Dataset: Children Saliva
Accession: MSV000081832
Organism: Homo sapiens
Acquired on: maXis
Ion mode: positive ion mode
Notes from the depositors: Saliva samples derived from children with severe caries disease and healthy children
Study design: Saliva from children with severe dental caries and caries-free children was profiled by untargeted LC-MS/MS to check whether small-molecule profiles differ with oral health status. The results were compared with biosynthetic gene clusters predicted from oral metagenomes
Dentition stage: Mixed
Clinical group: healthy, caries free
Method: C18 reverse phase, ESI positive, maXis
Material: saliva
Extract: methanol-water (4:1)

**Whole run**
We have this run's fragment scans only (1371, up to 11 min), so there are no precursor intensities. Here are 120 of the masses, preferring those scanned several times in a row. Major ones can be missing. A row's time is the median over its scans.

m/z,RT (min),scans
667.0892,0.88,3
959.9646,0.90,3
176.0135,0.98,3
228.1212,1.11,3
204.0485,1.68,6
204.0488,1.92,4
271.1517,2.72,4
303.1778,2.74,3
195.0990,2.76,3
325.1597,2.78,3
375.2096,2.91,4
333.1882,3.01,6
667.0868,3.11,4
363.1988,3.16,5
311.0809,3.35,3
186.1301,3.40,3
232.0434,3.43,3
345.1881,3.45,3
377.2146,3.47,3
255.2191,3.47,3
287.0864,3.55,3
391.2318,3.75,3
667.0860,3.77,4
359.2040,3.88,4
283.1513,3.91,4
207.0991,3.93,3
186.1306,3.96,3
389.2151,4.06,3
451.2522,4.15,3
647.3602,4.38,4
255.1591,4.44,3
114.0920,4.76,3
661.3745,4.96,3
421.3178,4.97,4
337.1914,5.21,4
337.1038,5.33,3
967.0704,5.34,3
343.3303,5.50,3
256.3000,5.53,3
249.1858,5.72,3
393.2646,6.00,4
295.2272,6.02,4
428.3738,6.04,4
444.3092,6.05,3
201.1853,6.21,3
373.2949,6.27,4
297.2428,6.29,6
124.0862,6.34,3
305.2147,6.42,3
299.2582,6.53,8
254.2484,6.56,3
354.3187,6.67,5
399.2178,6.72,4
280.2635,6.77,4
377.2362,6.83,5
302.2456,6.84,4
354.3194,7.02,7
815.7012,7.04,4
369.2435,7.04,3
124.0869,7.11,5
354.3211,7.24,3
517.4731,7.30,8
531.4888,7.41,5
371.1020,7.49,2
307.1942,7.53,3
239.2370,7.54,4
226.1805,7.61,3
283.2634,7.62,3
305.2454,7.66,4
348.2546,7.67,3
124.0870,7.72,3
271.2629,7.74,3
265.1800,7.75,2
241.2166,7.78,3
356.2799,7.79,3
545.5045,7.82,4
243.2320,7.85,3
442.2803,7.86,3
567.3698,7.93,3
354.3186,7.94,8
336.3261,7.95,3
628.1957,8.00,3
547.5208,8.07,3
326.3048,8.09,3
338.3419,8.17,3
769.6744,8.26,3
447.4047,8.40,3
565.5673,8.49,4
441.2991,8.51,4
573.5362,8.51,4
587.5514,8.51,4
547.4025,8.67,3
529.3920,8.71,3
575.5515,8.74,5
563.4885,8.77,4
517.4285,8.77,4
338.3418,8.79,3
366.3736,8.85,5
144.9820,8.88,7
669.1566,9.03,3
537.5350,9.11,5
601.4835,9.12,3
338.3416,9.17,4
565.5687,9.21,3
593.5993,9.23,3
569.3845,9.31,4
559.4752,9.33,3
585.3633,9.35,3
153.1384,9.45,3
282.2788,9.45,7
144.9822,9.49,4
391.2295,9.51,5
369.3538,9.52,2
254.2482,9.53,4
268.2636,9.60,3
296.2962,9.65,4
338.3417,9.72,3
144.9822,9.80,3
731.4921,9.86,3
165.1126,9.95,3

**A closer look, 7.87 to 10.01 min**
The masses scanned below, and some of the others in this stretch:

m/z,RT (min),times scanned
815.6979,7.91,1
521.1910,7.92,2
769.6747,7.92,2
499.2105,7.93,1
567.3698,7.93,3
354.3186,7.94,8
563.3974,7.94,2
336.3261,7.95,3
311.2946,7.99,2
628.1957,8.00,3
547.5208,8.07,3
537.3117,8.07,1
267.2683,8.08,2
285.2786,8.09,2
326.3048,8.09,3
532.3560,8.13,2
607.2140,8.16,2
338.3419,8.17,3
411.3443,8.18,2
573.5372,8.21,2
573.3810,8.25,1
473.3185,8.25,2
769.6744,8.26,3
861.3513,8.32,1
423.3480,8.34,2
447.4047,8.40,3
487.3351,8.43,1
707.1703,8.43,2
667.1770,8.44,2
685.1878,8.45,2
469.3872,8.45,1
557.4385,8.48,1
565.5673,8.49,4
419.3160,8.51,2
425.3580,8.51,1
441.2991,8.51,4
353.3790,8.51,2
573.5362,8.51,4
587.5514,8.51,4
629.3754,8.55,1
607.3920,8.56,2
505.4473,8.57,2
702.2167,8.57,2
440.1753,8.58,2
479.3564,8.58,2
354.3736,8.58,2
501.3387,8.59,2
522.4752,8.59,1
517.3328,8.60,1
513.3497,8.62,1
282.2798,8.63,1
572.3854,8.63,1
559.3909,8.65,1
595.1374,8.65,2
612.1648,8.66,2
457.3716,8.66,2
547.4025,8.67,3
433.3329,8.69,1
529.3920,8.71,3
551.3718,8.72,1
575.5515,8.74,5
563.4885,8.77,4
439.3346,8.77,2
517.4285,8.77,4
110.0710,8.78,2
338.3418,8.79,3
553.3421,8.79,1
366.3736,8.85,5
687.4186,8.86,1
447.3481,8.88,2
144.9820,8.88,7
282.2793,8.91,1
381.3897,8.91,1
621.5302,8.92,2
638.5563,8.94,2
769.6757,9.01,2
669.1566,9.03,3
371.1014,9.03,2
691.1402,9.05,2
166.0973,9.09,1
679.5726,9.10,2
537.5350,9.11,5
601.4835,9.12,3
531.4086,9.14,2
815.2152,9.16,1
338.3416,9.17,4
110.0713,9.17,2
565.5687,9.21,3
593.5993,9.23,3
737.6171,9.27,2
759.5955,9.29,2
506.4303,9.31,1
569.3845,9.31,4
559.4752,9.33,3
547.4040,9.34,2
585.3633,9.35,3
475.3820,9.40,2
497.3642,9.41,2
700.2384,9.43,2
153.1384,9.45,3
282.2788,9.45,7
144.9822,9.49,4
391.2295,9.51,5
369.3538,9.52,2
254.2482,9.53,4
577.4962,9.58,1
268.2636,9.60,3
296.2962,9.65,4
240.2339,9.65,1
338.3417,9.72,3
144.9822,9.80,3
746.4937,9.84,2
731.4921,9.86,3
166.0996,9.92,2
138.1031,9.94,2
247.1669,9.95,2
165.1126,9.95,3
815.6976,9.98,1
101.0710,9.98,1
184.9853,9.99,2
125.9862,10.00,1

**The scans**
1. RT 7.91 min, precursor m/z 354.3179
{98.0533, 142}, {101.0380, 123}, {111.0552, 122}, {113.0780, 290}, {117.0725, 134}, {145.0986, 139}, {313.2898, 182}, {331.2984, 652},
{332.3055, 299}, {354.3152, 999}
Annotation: By mass alone: 111.0552 C5H7N2O+, 101.0380 C8H5+. No confident formula. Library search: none.

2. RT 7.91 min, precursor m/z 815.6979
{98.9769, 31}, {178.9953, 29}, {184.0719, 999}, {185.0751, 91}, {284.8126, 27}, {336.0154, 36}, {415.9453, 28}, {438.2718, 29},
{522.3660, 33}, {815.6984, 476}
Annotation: Level 3: SM 42:1;O2 | C47H95N2O6P | [M+H]+. Only the total of carbons and double bonds is known.
Peak assignments:
- 184.0719 = C5H15NO4P+
- 815.6984 = precursor

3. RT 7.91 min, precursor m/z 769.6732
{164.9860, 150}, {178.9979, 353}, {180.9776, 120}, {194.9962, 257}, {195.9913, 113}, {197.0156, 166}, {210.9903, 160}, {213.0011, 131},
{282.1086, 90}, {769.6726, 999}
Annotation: No confident formula. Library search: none.

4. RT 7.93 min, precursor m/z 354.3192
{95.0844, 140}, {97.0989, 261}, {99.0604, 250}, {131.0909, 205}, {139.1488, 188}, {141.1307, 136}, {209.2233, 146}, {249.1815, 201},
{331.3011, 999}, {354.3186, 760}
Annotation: By mass alone: 139.1488 C10H19+. No confident formula. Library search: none.

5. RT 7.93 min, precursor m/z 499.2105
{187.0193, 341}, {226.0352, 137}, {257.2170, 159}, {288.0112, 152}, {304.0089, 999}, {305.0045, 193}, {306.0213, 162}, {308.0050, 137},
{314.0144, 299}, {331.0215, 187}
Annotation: No confident formula. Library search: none.

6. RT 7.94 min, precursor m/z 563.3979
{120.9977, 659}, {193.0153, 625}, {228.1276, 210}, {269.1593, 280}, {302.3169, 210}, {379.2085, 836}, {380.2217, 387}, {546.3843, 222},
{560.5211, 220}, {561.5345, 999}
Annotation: Ion formula probably C33H55O7+. A better scan would help confirm this. Some main peaks are unassigned, so the spectrum may be mixed.

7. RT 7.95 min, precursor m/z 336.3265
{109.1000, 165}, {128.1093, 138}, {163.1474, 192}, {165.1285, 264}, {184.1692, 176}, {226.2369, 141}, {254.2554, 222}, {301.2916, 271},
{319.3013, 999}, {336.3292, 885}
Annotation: Formula candidates: C22H42NO+ 0.82. If right, neutral C22H41NO, [M+H]+. Under C22H42NO+: fragments: 319.3013 C22H39O+, 184.1692 C11H22NO+, 163.1474 C12H19+, 109.1000 C8H13+. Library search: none.

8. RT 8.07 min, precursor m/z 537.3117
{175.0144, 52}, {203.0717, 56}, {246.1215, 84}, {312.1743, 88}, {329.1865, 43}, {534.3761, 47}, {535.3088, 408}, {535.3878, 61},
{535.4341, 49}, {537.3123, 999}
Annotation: Ion formula probably C31H47NaO4P+. Another ion of the same compound would help confirm this.

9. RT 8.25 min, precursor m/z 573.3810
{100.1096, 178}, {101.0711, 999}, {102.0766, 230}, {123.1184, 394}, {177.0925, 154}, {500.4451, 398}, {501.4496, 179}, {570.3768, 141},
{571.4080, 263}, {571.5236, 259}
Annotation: By mass alone: 101.0711 C4H9N2O+. No confident formula. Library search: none.

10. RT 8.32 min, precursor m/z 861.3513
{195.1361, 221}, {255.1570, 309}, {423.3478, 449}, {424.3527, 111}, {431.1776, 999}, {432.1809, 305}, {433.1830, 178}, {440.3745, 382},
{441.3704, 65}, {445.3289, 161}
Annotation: Ion formula probably C52H53N4O4S2+. Another ion of the same compound would help confirm this.

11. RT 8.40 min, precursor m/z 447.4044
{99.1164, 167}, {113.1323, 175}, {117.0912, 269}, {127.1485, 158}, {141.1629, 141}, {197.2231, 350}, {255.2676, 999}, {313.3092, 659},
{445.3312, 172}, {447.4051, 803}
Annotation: Ion C26H55O5+, likely [M+H]+ of C26H54O5; structure open. Estimated probability 0.76.
Peak assignments:
- 99.1164 = C7H15+
- 113.1323 = C8H17+
- 117.0912 = C6H13O2+
- 127.1485 = C9H19+
- 141.1629 = C10H21+
- 255.2676 = C17H35O+
- 313.3092 = C20H41O2+
- 447.4051 = precursor
Ranked candidates for C26H54O5 [M+H]+:
- CCCCCCCCCCCCCCOCC(C)OCC(C)OCC(C)OCC(C)O (in silico) (0.15)
- CCCCCCCCCCC(CCC)OC(C)COC(C)COC(C)COC(C)CO (0.06)
- other (0.79)

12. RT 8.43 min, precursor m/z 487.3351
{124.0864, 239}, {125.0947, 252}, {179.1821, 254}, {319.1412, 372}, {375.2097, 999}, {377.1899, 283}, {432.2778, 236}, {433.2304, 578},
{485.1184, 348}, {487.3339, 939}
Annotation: The ion is C30H48O3P+. A better scan would help confirm this. Some main peaks are unassigned, so the spectrum may be mixed.

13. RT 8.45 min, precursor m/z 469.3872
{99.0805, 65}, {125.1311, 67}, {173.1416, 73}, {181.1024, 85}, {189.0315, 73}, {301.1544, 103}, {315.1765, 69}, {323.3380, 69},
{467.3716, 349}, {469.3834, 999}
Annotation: Appears at about the same time as scan 11, and together they fit one molecule, C26H54O5, as [M+H]+ there and [M+Na]+ here. The ion is then C26H54NaO5+.

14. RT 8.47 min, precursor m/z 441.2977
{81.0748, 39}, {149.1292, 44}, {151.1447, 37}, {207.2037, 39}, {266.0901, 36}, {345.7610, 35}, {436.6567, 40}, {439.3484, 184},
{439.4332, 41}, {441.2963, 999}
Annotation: Ion formula probably C26H42NaO4+. Another ion of the same compound would help confirm this.

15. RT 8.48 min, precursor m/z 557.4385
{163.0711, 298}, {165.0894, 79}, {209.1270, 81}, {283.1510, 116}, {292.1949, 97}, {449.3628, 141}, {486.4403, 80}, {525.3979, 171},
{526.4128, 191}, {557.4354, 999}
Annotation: No confident formula. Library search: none.

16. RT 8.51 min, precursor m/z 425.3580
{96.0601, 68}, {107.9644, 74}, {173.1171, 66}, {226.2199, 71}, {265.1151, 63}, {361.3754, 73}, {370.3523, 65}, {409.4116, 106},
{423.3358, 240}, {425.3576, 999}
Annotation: No confident formula. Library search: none.

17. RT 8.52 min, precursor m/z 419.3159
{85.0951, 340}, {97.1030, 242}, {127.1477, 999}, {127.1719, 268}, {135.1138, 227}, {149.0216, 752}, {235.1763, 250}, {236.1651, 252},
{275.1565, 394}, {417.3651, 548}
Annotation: The ion is C26H43O4+. Some main peaks are unassigned, so the spectrum may be mixed.

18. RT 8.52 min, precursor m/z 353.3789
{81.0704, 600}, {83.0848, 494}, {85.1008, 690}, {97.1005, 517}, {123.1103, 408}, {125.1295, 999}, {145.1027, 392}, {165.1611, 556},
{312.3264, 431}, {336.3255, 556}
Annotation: Ion formula probably C24H49O+. A better scan would help confirm this. Some main peaks are unassigned, so the spectrum may be mixed.

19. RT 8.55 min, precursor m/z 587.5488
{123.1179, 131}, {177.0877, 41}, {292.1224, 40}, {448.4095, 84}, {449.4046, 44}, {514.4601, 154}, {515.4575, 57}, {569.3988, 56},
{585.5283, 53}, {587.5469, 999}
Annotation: The ion is C36H72N2NaO2+. Another ion of the same compound would help confirm this.

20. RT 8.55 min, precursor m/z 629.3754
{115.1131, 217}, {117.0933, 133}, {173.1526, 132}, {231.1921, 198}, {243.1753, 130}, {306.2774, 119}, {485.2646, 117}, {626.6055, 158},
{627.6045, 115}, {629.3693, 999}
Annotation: Ion formula probably C38H55NaO4P+. Another ion of the same compound would help confirm this.

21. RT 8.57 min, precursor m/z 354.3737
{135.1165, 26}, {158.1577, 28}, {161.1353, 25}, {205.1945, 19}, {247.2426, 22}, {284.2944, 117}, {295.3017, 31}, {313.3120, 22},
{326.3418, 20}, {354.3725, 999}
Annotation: Likely amylamine-C18:0, CCCCCCCCCCCCCCCCCC(=O)NCCCCC or a close isomer (C23H47NO, [M+H]+).

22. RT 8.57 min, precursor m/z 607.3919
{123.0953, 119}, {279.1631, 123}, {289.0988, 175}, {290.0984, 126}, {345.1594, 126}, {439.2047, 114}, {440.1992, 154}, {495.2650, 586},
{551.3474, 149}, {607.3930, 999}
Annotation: Ion formula probably C38H56O4P+. A better scan would help confirm this.

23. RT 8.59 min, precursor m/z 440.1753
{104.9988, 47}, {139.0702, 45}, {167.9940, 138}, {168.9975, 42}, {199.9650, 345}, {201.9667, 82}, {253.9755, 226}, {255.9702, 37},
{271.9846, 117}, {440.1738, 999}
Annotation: The ion is C22H34NO2S3+. A better scan would help confirm this.

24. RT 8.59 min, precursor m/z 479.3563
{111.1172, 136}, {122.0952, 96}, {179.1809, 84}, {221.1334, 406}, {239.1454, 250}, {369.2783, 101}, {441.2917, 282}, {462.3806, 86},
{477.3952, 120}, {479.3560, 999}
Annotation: By mass alone: 111.1172 C8H15+. No confident formula. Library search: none.

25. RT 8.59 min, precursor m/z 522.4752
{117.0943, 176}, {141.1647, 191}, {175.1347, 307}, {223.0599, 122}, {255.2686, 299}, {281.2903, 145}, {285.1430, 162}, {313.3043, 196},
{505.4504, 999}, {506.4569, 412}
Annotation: Formula candidates: C33H61N3Na+ 0.66. If right, neutral C33H61N3, [M+Na]+. Under C33H61N3Na+: peaks explained: 505.4504 C33H58N2Na+, 141.1647 C10H21+. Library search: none.

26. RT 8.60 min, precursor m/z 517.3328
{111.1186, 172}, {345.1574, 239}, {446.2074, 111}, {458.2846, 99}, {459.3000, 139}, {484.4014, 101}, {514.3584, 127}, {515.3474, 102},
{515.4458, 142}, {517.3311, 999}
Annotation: No confident formula. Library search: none.

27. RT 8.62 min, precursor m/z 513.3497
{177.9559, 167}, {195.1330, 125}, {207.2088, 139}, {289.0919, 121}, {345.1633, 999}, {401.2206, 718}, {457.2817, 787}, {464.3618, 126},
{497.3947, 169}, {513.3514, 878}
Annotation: Ion formula probably C32H50O3P+.

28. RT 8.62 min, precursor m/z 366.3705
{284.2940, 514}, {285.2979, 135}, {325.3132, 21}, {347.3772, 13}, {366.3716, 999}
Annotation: Likely N-cyclohexyloctadecanamide, CCCCCCCCCCCCCCCCCC(=O)NC1CCCCC1 or a close isomer (C24H47NO, [M+H]+). A better scan would help confirm this. Estimated probability 0.71.
Peak assignments:
- 284.2940 = C18H38NO+ (C6H10 lost)
- 366.3716 = precursor

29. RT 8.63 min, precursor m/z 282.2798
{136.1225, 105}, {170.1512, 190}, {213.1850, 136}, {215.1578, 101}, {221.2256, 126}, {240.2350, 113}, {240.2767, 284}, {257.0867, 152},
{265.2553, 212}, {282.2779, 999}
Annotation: Ion formula probably C18H36NO+.

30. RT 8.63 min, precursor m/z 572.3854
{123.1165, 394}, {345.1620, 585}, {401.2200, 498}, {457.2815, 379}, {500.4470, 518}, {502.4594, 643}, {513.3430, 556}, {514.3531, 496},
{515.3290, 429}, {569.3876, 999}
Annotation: By mass alone: 123.1165 C9H15+. No confident formula. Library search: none.

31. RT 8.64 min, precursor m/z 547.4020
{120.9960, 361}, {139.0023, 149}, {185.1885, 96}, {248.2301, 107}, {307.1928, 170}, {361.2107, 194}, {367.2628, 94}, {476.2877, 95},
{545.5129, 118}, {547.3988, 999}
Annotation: Ion formula probably C30H59O6S+.

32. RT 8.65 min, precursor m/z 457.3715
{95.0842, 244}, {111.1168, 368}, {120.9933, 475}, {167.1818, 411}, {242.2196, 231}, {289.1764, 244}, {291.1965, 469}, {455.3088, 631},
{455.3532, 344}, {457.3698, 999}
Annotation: Ion formula probably C30H49O3+. A better scan would help confirm this.

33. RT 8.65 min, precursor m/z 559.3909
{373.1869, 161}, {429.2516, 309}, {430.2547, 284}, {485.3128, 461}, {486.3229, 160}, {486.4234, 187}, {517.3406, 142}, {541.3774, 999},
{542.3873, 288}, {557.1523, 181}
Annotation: Neutral losses: H2O to 541.3774, C3H6 to 517.3406. Formula candidates: C36H51N2O3+ 0.82. Under C36H51N2O3+: fragment formulas: 541.3774 C36H49N2O2+, 517.3406 C33H45N2O3+, 485.3128 C32H41N2O2+, 429.2516 C28H33N2O2+. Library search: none.

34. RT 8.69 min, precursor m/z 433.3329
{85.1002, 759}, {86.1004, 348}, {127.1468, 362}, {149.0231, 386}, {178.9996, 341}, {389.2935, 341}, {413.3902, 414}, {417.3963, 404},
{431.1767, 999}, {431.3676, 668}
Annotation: Ion formula probably C27H45O4+. Some main peaks are unassigned, so the spectrum may be mixed.

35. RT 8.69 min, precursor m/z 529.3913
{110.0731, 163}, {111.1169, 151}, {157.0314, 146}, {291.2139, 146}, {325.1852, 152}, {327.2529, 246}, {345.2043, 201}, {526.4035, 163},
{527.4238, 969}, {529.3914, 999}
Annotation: By mass alone: 111.1169 C8H15+. No confident formula. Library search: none.

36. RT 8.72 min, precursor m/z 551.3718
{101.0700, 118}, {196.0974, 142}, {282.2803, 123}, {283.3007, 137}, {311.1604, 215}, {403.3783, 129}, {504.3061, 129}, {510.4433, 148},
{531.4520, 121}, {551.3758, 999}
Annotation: By mass alone: 101.0700 C4H9N2O+. No confident formula. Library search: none.

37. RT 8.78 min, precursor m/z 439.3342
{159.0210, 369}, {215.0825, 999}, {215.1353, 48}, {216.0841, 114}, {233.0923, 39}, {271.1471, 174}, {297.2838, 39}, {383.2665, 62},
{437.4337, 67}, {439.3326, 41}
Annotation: Ion formula probably C26H48O3P+. A better scan would help confirm this. Estimated probability 0.77.
Peak assignments:
- 159.0210 = C6H8O3P+
- 215.0825 = C10H16O3P+
- 271.1471 = C14H24O3P+
- 439.3326 = precursor

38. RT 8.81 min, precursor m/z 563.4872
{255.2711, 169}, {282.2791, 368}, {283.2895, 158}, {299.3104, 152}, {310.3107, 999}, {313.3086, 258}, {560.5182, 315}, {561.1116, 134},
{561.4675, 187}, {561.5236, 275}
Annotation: The ion is C32H67O7+. A better scan would help confirm this.

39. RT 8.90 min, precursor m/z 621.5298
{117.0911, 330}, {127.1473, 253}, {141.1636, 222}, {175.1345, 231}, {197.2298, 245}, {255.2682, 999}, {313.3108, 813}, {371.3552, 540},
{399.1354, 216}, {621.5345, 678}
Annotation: Ion formula probably C35H73O8+. A better scan would help confirm this.

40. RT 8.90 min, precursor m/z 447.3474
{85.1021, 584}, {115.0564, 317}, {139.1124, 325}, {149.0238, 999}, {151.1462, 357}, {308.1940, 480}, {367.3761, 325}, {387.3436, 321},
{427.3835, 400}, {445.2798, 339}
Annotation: The ion is C28H47O4+. Some main peaks are unassigned, so the spectrum may be mixed.

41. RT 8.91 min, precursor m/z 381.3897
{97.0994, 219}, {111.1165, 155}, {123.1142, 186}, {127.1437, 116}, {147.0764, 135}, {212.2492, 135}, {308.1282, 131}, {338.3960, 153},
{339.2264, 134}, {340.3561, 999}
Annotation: By mass alone: 111.1165 C8H15+. No confident formula. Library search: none.

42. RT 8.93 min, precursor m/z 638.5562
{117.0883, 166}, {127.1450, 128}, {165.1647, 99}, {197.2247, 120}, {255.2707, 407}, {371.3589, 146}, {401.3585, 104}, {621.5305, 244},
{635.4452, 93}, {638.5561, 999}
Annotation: Ion formula probably C35H76NO8+. Another ion of the same compound would help confirm this.

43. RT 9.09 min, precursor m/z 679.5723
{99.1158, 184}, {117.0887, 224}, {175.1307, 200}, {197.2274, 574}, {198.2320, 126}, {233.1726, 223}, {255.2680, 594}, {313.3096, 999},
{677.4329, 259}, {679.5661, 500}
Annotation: By mass alone: 99.1158 C7H15+. No confident formula. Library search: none.

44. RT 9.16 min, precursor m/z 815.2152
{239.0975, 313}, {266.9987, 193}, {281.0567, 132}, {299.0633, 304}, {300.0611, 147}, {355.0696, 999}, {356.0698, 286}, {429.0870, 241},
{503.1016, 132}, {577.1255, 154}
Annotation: Likely siloxane background ion. Estimated probability 0.95.

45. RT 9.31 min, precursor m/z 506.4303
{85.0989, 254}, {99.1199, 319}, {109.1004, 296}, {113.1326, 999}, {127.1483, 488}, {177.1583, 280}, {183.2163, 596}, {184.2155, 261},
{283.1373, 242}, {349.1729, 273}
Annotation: By mass alone: 127.1483 C9H19+, 113.1326 C8H17+. No confident formula. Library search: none.

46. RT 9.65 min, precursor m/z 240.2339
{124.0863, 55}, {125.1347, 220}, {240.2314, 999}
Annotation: Ion formula probably C15H30NO+. A better scan would help confirm this.

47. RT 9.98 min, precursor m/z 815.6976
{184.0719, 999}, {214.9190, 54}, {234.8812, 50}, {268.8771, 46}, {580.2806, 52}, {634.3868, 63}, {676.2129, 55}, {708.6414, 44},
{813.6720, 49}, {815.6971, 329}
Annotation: Level 3: SM 42:1;O2 | C47H95N2O6P | [M+H]+.
Peak assignments:
- 184.0719 = C5H15NO4P+
- 708.6414 = C44H87NO3P+
- 815.6971 = precursor

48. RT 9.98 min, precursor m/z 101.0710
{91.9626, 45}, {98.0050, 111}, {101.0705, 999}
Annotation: Ion C4H9N2O+, likely [M+H]+ of C4H8N2O; structure open.

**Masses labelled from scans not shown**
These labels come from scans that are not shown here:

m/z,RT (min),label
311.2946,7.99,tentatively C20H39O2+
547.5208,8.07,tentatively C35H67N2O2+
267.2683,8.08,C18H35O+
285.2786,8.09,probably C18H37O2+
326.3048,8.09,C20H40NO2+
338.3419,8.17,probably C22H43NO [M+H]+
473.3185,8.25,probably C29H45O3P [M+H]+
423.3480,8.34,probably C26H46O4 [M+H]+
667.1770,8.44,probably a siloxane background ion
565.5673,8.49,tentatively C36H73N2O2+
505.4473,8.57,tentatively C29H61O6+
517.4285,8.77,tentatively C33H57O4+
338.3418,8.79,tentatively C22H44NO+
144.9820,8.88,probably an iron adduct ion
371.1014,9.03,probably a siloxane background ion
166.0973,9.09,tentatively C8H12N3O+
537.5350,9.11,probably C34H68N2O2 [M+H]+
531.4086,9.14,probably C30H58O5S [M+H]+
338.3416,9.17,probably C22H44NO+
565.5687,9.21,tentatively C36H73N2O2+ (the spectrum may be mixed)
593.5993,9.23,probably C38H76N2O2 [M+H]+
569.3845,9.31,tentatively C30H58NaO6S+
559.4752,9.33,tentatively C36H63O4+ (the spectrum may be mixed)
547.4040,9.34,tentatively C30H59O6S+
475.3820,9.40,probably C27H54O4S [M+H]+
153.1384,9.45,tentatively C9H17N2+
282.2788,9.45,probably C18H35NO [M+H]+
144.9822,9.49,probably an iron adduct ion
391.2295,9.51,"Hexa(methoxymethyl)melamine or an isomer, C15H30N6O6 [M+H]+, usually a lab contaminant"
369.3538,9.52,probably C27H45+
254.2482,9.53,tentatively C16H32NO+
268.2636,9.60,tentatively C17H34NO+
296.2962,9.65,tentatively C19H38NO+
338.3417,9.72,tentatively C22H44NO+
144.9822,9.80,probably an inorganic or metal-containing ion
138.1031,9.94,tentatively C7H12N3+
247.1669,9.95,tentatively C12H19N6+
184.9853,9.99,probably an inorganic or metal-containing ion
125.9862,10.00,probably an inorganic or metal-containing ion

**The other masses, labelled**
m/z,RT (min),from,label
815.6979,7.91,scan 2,"SM 42:1;O2, C47H95N2O6P [M+H]+"
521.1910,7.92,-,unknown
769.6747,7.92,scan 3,unknown
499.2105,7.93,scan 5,unknown
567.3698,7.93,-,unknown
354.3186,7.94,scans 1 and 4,unknown
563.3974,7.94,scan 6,tentatively C33H55O7+ (the spectrum may be mixed)
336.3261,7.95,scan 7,unknown
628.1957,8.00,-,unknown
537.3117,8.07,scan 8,tentatively C31H47NaO4P+
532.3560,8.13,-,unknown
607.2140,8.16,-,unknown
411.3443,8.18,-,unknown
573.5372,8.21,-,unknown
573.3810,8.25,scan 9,unknown
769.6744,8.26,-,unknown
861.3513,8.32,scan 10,tentatively C52H53N4O4S2+
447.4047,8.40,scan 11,probably C26H54O5 [M+H]+
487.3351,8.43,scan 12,probably C30H48O3P+ (the spectrum may be mixed)
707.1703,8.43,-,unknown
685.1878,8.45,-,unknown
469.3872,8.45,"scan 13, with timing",probably [M+Na]+ of the molecule that gives 447.4047 (C26H54O5)
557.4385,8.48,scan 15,unknown
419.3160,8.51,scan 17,probably C26H43O4+ (the spectrum may be mixed)
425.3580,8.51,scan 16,unknown
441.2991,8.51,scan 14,tentatively C26H42NaO4+
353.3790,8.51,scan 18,tentatively C24H49O+ (the spectrum may be mixed)
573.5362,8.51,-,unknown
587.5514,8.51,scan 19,probably C36H72N2NaO2+
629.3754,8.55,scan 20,tentatively C38H55NaO4P+
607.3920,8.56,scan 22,tentatively C38H56O4P+
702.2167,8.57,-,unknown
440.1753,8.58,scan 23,probably C22H34NO2S3+
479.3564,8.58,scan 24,unknown
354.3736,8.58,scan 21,"likely amylamine-C18:0 or an isomer, C23H47NO [M+H]+"
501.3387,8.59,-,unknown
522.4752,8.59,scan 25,unknown
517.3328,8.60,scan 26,unknown
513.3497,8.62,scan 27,tentatively C32H50O3P+
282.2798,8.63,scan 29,tentatively C18H36NO+
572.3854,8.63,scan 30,unknown
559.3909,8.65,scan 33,unknown
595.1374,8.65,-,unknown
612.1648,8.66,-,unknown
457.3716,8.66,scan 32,tentatively C30H49O3+
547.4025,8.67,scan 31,tentatively C30H59O6S+
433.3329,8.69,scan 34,tentatively C27H45O4+ (the spectrum may be mixed)
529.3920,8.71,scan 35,unknown
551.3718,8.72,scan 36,unknown
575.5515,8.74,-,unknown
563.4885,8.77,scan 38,probably C32H67O7+
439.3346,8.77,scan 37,tentatively C26H48O3P+
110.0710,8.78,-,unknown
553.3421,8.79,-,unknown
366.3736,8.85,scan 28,"likely N-cyclohexyloctadecanamide or an isomer, C24H47NO [M+H]+, usually a lab contaminant"
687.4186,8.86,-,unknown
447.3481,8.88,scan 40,probably C28H47O4+ (the spectrum may be mixed)
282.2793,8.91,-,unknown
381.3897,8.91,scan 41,unknown
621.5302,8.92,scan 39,tentatively C35H73O8+
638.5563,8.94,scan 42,tentatively C35H76NO8+
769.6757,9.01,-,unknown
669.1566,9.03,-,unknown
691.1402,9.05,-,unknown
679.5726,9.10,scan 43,unknown
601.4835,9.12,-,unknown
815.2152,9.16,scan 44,probably a siloxane background ion
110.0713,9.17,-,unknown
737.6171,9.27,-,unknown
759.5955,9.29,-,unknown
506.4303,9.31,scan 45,unknown
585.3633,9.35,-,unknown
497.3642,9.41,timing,probably [M+Na]+ of the molecule that gives 475.3820 (C27H54O4S)
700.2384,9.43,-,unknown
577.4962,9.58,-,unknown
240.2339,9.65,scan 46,tentatively C15H30NO+
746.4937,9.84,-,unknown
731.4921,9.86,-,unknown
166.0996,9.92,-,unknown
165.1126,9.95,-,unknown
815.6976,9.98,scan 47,"SM 42:1;O2, C47H95N2O6P [M+H]+"
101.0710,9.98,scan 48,probably C4H8N2O [M+H]+

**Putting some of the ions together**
- At 8.40 min, 2 masses probably come from one molecule, C26H54O5: 447.4047 [M+H]+ and 469.3872 [M+Na]+.
- At 9.40 min, 2 masses probably come from one molecule, C27H54O4S: 475.3820 [M+H]+ and 497.3642 [M+Na]+.